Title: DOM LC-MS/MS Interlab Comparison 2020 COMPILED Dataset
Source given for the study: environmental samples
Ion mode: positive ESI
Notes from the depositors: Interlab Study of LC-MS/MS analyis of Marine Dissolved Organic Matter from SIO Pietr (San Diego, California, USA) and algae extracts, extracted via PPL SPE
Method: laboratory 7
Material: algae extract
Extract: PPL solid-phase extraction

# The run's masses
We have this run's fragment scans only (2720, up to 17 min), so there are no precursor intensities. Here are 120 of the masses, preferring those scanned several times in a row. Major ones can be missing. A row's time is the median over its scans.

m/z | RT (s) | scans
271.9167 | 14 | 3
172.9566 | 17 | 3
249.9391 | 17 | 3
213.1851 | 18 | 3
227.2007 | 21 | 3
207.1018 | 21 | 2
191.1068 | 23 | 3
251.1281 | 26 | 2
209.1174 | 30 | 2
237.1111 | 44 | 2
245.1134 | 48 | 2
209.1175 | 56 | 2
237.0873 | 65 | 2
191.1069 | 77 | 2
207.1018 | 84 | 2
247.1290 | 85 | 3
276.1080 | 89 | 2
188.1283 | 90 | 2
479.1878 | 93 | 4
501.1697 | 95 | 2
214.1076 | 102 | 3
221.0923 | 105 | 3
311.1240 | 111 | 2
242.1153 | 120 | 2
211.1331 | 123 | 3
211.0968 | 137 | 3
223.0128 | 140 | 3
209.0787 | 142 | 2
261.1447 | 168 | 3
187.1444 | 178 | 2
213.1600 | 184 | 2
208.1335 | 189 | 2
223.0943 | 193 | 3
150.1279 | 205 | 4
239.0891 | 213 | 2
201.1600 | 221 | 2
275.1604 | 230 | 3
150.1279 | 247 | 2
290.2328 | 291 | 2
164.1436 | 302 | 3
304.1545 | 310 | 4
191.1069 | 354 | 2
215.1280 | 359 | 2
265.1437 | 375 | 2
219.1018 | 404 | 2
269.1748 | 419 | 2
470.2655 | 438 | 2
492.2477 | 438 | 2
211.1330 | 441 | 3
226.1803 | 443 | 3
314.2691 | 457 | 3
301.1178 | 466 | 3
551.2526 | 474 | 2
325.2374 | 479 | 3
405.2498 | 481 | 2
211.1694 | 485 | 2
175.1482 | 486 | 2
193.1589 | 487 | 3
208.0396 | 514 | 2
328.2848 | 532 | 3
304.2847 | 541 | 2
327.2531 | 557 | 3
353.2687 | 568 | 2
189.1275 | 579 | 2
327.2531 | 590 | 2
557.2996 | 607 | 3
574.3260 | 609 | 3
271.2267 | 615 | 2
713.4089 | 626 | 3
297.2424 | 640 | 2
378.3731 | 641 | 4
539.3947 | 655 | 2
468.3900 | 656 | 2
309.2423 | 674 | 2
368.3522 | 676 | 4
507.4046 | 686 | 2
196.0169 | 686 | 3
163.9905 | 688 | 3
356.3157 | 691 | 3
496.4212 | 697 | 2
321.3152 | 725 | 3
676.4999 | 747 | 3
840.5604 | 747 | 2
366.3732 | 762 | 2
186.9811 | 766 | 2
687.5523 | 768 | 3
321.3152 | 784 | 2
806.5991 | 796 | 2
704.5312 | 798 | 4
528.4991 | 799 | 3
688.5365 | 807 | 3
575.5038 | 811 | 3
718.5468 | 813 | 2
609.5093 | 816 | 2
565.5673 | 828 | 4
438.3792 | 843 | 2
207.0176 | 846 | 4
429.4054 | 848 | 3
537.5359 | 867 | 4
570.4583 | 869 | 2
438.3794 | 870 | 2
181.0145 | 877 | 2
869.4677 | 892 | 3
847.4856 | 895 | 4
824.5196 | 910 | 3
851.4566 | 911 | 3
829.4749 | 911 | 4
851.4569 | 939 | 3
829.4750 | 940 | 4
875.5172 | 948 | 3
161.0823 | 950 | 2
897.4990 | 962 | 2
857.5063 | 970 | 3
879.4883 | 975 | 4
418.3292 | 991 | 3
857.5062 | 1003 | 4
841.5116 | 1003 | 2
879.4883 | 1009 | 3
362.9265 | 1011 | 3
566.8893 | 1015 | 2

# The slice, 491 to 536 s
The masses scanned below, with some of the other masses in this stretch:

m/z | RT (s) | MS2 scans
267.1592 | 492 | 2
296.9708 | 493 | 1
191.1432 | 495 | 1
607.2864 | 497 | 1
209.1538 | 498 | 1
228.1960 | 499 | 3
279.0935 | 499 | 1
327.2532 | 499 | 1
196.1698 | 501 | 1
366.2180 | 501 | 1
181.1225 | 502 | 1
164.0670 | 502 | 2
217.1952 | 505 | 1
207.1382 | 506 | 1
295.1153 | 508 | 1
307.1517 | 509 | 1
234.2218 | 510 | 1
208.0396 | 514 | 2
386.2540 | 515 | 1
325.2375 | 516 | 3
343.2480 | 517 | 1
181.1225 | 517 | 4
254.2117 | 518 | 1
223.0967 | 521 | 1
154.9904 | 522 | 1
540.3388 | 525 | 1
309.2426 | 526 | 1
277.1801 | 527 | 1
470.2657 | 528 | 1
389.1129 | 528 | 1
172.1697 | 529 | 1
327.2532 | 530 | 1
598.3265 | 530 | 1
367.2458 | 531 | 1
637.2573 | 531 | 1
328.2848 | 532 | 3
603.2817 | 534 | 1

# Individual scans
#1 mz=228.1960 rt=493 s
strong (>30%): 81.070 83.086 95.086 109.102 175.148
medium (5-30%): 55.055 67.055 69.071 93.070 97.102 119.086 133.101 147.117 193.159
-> Ion formula C13H26NO2+; adduct and structure open. Confidence 1.00. Class: Fatty Acyls.
Peaks: 55.055 C4H7+; 67.055 C5H7+; 69.071 C5H9+; 81.070 C6H9+; 83.086 C6H11+; 93.070 C7H9+; 95.086 C7H11+; 97.102 C7H13+; 109.102 C8H13+; 119.086 C9H11+; 133.101 C10H13+; 147.117 C11H15+; 175.148 C13H19+; 193.159 C13H21O+

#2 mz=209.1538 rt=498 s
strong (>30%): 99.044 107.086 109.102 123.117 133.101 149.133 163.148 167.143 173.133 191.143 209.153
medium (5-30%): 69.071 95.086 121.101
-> Ion formula C13H21O2+; adduct and structure open. Confidence 1.00.
Peaks: 69.071 C5H9+; 95.086 C7H11+; 99.044 C5H7O2+; 107.086 C8H11+; 109.102 C8H13+; 121.101 C9H13+; 123.117 C9H15+; 133.101 C10H13+; 149.133 C11H17+; 163.148 C12H19+; 167.143 C11H19O+; 173.133 C13H17+; 191.143 C13H19O+; 209.153 C13H21O2+ precursor

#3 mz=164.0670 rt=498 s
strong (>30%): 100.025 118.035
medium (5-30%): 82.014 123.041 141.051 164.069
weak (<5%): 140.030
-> Reads as magnesium adduct ion (MgC6H10N3O+). Confidence 0.65.

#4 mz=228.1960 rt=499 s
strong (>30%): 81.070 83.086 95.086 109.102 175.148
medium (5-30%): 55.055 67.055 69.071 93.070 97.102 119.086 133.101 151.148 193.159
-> Ion formula C13H26NO2+; adduct and structure open. Confidence 1.00. Class: Fatty Acyls.
Peaks: 55.055 C4H7+; 67.055 C5H7+; 69.071 C5H9+; 81.070 C6H9+; 83.086 C6H11+; 93.070 C7H9+; 95.086 C7H11+; 97.102 C7H13+; 109.102 C8H13+; 119.086 C9H11+; 133.101 C10H13+; 151.148 C11H19+; 175.148 C13H19+; 193.159 C13H21O+

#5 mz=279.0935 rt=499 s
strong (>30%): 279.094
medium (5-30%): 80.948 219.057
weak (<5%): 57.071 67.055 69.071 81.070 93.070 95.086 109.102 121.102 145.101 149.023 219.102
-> Ion formula C18H16OP+; adduct and structure open. This scan alone may not settle the call.

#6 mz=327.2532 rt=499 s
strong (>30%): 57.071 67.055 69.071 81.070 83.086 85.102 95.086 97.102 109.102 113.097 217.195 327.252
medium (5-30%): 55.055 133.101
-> Ion formula C19H35O4+; adduct and structure open. Confidence 0.99.
Peaks: 55.055 C4H7+; 57.071 C4H9+; 67.055 C5H7+; 69.071 C5H9+; 81.070 C6H9+; 83.086 C6H11+; 85.102 C6H13+; 95.086 C7H11+; 97.102 C7H13+; 109.102 C8H13+; 113.097 C7H13O+; 133.101 C10H13+; 217.195 C16H25+; 327.252 C19H35O4+ precursor

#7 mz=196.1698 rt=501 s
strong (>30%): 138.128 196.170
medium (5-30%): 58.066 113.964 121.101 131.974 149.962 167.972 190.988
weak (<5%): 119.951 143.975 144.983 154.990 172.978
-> Ion formula C12H22NO+; adduct and structure open. This scan alone may not settle the call. Confidence 0.93.
Peaks: 58.066 C3H8N+; 121.101 C9H13+; 138.128 C9H16N+; 196.170 C12H22NO+ precursor

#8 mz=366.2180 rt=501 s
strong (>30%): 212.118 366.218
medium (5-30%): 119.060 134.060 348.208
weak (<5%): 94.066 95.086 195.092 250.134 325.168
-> Ion C22H28N3O2+, likely [M+H]+ of C22H27N3O2; structure open. Confidence 0.87. Class: Benzene and substituted derivatives.
Peaks: 94.066 C6H8N+; 119.060 C7H7N2+; 134.060 C8H8NO+; 212.118 C13H14N3+; 250.134 C16H16N3+; 348.208 C22H26N3O+; 366.218 C22H28N3O2+ precursor

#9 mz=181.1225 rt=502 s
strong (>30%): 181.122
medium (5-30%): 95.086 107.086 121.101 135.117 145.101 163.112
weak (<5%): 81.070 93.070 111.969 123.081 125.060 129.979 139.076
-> [M+H]+ of Dihydroactinidiolide (C11H16O2); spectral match. C1(C)(C)CCCC2(C)OC(=O)C=C12.
Peaks: 81.070 C6H9+; 93.070 C7H9+; 95.086 C7H11+; 107.086 C8H11+; 121.101 C9H13+; 123.081 C8H11O+; 125.060 C7H9O2+; 135.117 C10H15+; 139.076 C8H11O2+; 145.101 C11H13+; 163.112 C11H15O+; 181.122 C11H17O2+ precursor

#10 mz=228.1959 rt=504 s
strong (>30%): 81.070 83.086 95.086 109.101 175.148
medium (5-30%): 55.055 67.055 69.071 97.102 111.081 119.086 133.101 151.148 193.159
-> Ion formula C13H26NO2+; adduct and structure open. Confidence 1.00. Class: Fatty Acyls.
Peaks: 55.055 C4H7+; 67.055 C5H7+; 69.071 C5H9+; 81.070 C6H9+; 83.086 C6H11+; 95.086 C7H11+; 97.102 C7H13+; 109.101 C8H13+; 111.081 C7H11O+; 119.086 C9H11+; 133.101 C10H13+; 151.148 C11H19+; 175.148 C13H19+; 193.159 C13H21O+

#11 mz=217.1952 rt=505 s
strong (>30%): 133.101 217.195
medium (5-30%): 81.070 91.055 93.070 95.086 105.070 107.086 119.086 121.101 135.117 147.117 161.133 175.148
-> Ion formula C16H25+; adduct and structure open. Confidence 1.00.
Peaks: 81.070 C6H9+; 91.055 C7H7+; 93.070 C7H9+; 95.086 C7H11+; 105.070 C8H9+; 107.086 C8H11+; 119.086 C9H11+; 121.101 C9H13+; 133.101 C10H13+; 135.117 C10H15+; 147.117 C11H15+; 161.133 C12H17+; 175.148 C13H19+; 217.195 C16H25+ precursor

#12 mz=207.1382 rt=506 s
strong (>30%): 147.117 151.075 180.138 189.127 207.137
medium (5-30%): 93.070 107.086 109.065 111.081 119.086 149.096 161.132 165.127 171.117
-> Neutral losses: H2O to 189.127, C2H2O to 165.127, C4H8 to 151.075, C2H4O2 to 147.117. Fragments with one fitting formula: 165.127 C11H17O+, 149.096 C10H13O+, 147.117 C11H15+, 119.086 C9H11+, 111.081 C7H11O+, 109.065 C7H9O+, 107.086 C8H11+, 93.070 C7H9+.

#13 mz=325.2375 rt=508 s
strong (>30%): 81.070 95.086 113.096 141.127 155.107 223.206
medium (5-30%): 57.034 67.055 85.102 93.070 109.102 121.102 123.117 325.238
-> Ion formula C19H33O4+; adduct and structure open. Confidence 0.99.
Peaks: 57.034 C3H5O+; 67.055 C5H7+; 81.070 C6H9+; 85.102 C6H13+; 93.070 C7H9+; 95.086 C7H11+; 109.102 C8H13+; 113.096 C7H13O+; 121.102 C9H13+; 123.117 C9H15+; 141.127 C9H17O+; 155.107 C9H15O2+; 223.206 C15H27O+; 325.238 C19H33O4+ precursor

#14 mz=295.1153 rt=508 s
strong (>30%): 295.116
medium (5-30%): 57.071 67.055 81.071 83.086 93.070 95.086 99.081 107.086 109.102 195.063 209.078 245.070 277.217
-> Ion formula C13H20NaO6+; adduct and structure open. This ion alone may not settle the call. Confidence 0.97.
Peaks: 57.071 C4H9+; 67.055 C5H7+; 81.071 C6H9+; 83.086 C6H11+; 93.070 C7H9+; 95.086 C7H11+; 99.081 C6H11O+; 107.086 C8H11+; 109.102 C8H13+; 195.063 C8H12NaO4+; 209.078 C9H14NaO4+; 295.116 C13H20NaO6+ precursor

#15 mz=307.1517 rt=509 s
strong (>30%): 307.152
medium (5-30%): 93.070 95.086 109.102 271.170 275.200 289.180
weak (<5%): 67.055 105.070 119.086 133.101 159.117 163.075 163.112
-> Best ion formula, uncertain: C15H24NaO5+. Confidence 0.68.
Peaks: 67.055 C5H7+; 93.070 C7H9+; 95.086 C7H11+; 105.070 C8H9+; 109.102 C8H13+; 119.086 C9H11+; 133.101 C10H13+; 159.117 C12H15+; 163.075 C10H11O2+; 163.112 C11H15O+; 307.152 C15H24NaO5+ precursor

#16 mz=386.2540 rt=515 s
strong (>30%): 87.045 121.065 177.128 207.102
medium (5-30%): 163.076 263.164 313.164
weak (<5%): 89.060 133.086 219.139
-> [M+NH4]+ of C20H32O6, probably Cc1cc(CCC(=O)OCCOCCOCCO)cc(C(C)(C)C)c1O. Confidence 0.80.
Candidates for C20H32O6 [M+NH4]+, with the chance of each: Cc1cc(CCC(=O)OCCOCCOCCO)cc(C(C)(C)C)c1O, p=0.80; not listed, p=0.20
Peaks: 87.045 C4H7O2+; 89.060 C4H9O2+; 121.065 C8H9O+; 133.086 C6H13O3+; 163.076 C10H11O2+; 177.128 C12H17O+; 207.102 C12H15O3+

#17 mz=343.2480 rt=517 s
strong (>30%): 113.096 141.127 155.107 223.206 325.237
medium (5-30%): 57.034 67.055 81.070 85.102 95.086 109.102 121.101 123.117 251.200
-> Tentatively the lipid MG 16:2;O (C19H34O5, [M+H]+). Confidence 0.55.
Peaks: 57.034 C3H5O+; 67.055 C5H7+; 81.070 C6H9+; 85.102 C6H13+; 95.086 C7H11+; 109.102 C8H13+; 113.096 C7H13O+; 121.101 C9H13+; 123.117 C9H15+; 141.127 C9H17O+; 155.107 C9H15O2+; 223.206 C15H27O+; 251.200 C16H27O2+

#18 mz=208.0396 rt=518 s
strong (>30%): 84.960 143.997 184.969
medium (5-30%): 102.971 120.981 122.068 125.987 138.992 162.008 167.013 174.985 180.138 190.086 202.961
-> Reads as inorganic or metal-containing ion. Confidence 0.80.

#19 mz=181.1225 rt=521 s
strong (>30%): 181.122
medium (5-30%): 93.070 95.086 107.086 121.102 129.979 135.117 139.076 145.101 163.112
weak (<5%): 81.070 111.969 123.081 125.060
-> [M+H]+, C11H16O2, CC1(C)CCCC2(C)OC(=O)C=C12, Dihydroactinidiolide [level 2].
Peaks: 81.070 C6H9+; 93.070 C7H9+; 95.086 C7H11+; 107.086 C8H11+; 121.102 C9H13+; 123.081 C8H11O+; 125.060 C7H9O2+; 135.117 C10H15+; 139.076 C8H11O2+; 145.101 C11H13+; 163.112 C11H15O+; 181.122 C11H17O2+ precursor

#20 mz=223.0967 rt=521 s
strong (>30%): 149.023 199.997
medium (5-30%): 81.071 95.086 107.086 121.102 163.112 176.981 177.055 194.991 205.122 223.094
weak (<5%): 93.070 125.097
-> Tentatively Diethyl phthalate, CCOC(=O)c1ccccc1C(=O)OCC or a related isomer (C12H14O4, [M+H]+). Confidence 0.68.
Candidates for C12H14O4 [M+H]+, with the chance of each: Diethyl phthalate, CCOC(=O)c1ccccc1C(=O)OCC, p=0.33; not listed, p=0.67
Peaks: 81.071 C6H9+; 93.070 C7H9+; 95.086 C7H11+; 107.086 C8H11+; 121.102 C9H13+; 125.097 C8H13O+; 149.023 C8H5O3+; 177.055 C10H9O3+

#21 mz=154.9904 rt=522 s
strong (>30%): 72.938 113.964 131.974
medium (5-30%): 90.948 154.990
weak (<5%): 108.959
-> Reads as inorganic or metal-containing ion. Confidence 0.80.

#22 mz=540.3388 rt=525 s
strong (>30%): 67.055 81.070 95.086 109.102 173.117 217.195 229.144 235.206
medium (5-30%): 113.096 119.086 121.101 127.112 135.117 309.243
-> Fragments with one fitting formula: 173.117 C9H17O3+, 135.117 C10H15+, 127.112 C8H15O+, 121.101 C9H13+, 119.086 C9H11+, 113.096 C7H13O+, 109.102 C8H13+, 95.086 C7H11+, 81.070 C6H9+. Tentative formulas, best first: C25H50NO11+ 0.49.

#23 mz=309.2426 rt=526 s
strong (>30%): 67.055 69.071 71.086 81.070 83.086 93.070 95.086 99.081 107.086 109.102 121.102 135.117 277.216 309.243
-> Ion formula C19H33O3+; adduct and structure open. Confidence 1.00. Class: Fatty Acyls.
Peaks: 67.055 C5H7+; 69.071 C5H9+; 71.086 C5H11+; 81.070 C6H9+; 83.086 C6H11+; 93.070 C7H9+; 95.086 C7H11+; 99.081 C6H11O+; 107.086 C8H11+; 109.102 C8H13+; 121.102 C9H13+; 135.117 C10H15+; 277.216 C18H29O2+; 309.243 C19H33O3+ precursor

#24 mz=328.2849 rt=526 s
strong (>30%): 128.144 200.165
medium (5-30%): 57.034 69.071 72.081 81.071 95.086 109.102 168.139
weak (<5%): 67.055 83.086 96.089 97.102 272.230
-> Ion C19H38NO3+, likely [M+H]+ of C19H37NO3; structure open. Confidence 0.83.
Peaks: 57.034 C3H5O+; 67.055 C5H7+; 69.071 C5H9+; 72.081 C4H10N+; 81.071 C6H9+; 83.086 C6H11+; 95.086 C7H11+; 97.102 C7H13+; 109.102 C8H13+; 128.144 C8H18N+; 168.139 C10H18NO+; 200.165 C11H22NO2+

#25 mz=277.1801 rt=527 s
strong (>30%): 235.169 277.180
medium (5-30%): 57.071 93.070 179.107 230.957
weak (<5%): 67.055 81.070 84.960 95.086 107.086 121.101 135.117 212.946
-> Ion C17H25O3+, likely [M+H]+ of C17H24O3; structure open. Confidence 0.77.
Candidates for C17H24O3 [M+H]+, with the chance of each: (2,6-ditert-butyl-4-formylphenyl) acetate, CC(=O)Oc1c(C(C)(C)C)cc(C=O)cc1C(C)(C)C, p=0.25; (2,4-ditert-butyl-6-formylphenyl) acetate, CC(=O)Oc1c(C=O)cc(C(C)(C)C)cc1C(C)(C)C, p=0.05; (3,6-ditert-butyl-2-formylphenyl) acetate, CC(=O)Oc1c(C(C)(C)C)ccc(C(C)(C)C)c1C=O, p=0.03; CC(=O)OC=C1C=C(C(C)(C)C)C(=O)C(C(C)(C)C)=C1, p=0.03; not listed, p=0.64
Peaks: 57.071 C4H9+; 93.070 C7H9+; 107.086 C8H11+; 121.101 C9H13+; 179.107 C11H15O2+; 235.169 C15H23O2+; 277.180 C17H25O3+ precursor

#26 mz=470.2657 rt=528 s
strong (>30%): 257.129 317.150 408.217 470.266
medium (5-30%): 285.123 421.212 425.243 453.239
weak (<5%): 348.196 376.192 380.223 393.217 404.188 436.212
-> Ion formula C26H36N3O5+; adduct and structure open. Confidence 0.92.
Peaks: 257.129 C15H17N2O2+; 317.150 C17H21N2O4+; 348.196 C23H26NO2+; 376.192 C24H26NO3+; 380.223 C24H30NO3+; 408.217 C25H30NO4+; 421.212 C25H29N2O4+; 453.239 C26H33N2O5+; 470.266 C26H36N3O5+ precursor

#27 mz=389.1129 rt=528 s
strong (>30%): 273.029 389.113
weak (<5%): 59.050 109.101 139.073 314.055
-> Ion C18H23NaO6P+, likely [M+Na]+ of C18H23O6P; structure open. This ion alone may not settle the call. Confidence 0.75.
Peaks: 59.050 C3H7O+; 273.029 C12H11NaO4P+; 389.113 C18H23NaO6P+ precursor

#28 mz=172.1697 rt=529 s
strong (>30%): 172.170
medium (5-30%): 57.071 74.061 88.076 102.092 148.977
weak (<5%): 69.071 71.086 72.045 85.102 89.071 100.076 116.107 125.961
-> [M+H]+ of C10H21NO, probably Decanamide, CCCCCCCCCC(N)=O. Confidence 0.73. Class: Fatty Acyls.
Candidates for C10H21NO [M+H]+, with the chance of each: Decanamide, CCCCCCCCCC(N)=O, p=0.73; not listed, p=0.27
Peaks: 57.071 C4H9+; 69.071 C5H9+; 71.086 C5H11+; 72.045 C3H6NO+; 74.061 C3H8NO+; 85.102 C6H13+; 88.076 C4H10NO+; 100.076 C5H10NO+; 102.092 C5H12NO+; 116.107 C6H14NO+; 172.170 C10H22NO+ precursor

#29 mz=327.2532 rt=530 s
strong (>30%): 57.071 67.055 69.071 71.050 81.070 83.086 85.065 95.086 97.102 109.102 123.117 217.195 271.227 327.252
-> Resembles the [M+H-H2O]+ spectrum of MG 16:1 (m/z 311.2581); the precursor differs by +O. Ion formula C19H35O4+. The formula is firmer than the structure.
Peaks: 57.071 C4H9+; 67.055 C5H7+; 69.071 C5H9+; 71.050 C4H7O+; 81.070 C6H9+; 83.086 C6H11+; 85.065 C5H9O+; 95.086 C7H11+; 97.102 C7H13+; 109.102 C8H13+; 123.117 C9H15+; 327.252 C19H35O4+ precursor

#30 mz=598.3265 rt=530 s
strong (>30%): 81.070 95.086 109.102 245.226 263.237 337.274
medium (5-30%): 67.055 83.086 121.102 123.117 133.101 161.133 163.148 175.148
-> Tentatively the lipid SQMG 18:2 (C27H48O11S, [M+NH4]+). Confidence 0.57.
Peaks: 67.055 C5H7+; 81.070 C6H9+; 83.086 C6H11+; 95.086 C7H11+; 109.102 C8H13+; 121.102 C9H13+; 123.117 C9H15+; 133.101 C10H13+; 161.133 C12H17+; 163.148 C12H19+; 175.148 C13H19+; 245.226 C18H29+; 263.237 C18H31O+; 337.274 C21H37O3+

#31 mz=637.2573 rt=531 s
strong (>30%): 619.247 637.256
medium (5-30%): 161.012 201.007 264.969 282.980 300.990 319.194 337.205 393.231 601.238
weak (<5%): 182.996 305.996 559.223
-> Level 4: C32H39F3N2O6S | [M+H]+.
Peaks: 182.996 C4H7O6S+; 337.205 C16H33O5S+; 601.238 C32H36F3N2O4S+; 619.247 C32H38F3N2O5S+; 637.256 C32H40F3N2O6S+ precursor

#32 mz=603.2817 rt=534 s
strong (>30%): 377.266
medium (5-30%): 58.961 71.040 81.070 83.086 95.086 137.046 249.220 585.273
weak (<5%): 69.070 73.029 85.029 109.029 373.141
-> Elutes with scan 30, and the two masses fit one molecule, C27H48O11S, as [M+NH4]+ there and [M+Na]+ here. Tentatively the lipid SQMG 18:2 (C27H48O11S, [M+Na]+). Confidence 0.58.
Peaks: 69.070 C5H9+; 73.029 C3H5O2+; 81.070 C6H9+; 83.086 C6H11+; 85.029 C4H5O2+; 95.086 C7H11+; 109.029 C6H5O2+; 249.220 C15H30NaO+; 377.266 C21H38NaO4+; 585.273 C27H46NaO10S+

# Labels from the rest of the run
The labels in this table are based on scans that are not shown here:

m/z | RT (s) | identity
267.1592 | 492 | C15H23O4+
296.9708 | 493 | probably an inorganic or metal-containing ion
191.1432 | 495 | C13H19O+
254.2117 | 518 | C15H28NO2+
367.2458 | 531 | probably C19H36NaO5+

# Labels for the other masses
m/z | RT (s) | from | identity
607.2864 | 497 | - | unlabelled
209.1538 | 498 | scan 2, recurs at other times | C13H21O2+ (perhaps background, or a peak's tail)
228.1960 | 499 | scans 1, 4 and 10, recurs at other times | C13H26NO2+ (perhaps background, or a peak's tail)
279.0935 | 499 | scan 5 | probably C18H16OP+
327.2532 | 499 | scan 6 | C19H35O4+
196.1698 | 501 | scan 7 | probably C12H22NO+
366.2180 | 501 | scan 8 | probably C22H27N3O2 [M+H]+
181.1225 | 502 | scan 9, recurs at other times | putatively Dihydroactinidiolide, C11H16O2 [M+H]+ (perhaps background, or a peak's tail)
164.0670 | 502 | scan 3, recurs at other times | probably a magnesium adduct ion (perhaps background, or a peak's tail)
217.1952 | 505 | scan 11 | C16H25+
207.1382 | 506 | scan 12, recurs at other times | unlabelled (perhaps background, or a peak's tail)
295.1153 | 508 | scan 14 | probably C13H20NaO6+
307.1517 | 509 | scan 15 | tentatively C15H24NaO5+
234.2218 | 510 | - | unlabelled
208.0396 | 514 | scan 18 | probably an inorganic or metal-containing ion
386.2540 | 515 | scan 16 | likely Cc1cc(CCC(=O)OCCOCCOCCO)cc(C(C)(C)C)c1O, C20H32O6 [M+NH4]+, usually a lab contaminant
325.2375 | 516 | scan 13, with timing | probably [M+H-H2O]+ of the molecule that gives 343.2480 (tentatively MG 16:2;O)
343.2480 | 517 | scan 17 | tentatively MG 16:2;O, C19H34O5 [M+H]+
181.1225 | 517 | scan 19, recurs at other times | putatively Dihydroactinidiolide, C11H16O2 [M+H]+ (perhaps background, or a peak's tail)
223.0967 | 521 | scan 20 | tentatively Diethyl phthalate or an isomer, C12H14O4 [M+H]+, usually a lab contaminant
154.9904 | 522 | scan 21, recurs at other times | probably an inorganic or metal-containing ion (perhaps background, or a peak's tail)
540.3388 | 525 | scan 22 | unlabelled
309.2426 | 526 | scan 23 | C19H33O3+
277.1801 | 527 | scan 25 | probably C17H24O3 [M+H]+
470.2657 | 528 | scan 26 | C26H36N3O5+
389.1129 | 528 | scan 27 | probably C18H23O6P [M+Na]+
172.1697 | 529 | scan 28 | likely Decanamide, C10H21NO [M+H]+
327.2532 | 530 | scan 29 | C19H35O4+
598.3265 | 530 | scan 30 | tentatively SQMG 18:2, C27H48O11S [M+NH4]+
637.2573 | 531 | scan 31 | probably C32H39F3N2O6S [M+H]+
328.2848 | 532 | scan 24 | probably C19H37NO3 [M+H]+
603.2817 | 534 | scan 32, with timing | probably [M+Na]+ of the molecule that gives 598.3265 (tentatively SQMG 18:2)

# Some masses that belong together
- At 517 s, 2 masses probably come from one molecule, tentatively MG 16:2;O (C19H34O5): 343.2480 [M+H]+ and 325.2375 [M+H-H2O]+.
- At 530 s, 2 masses probably come from one molecule, tentatively SQMG 18:2 (C27H48O11S): 598.3265 [M+NH4]+ and 603.2817 [M+Na]+.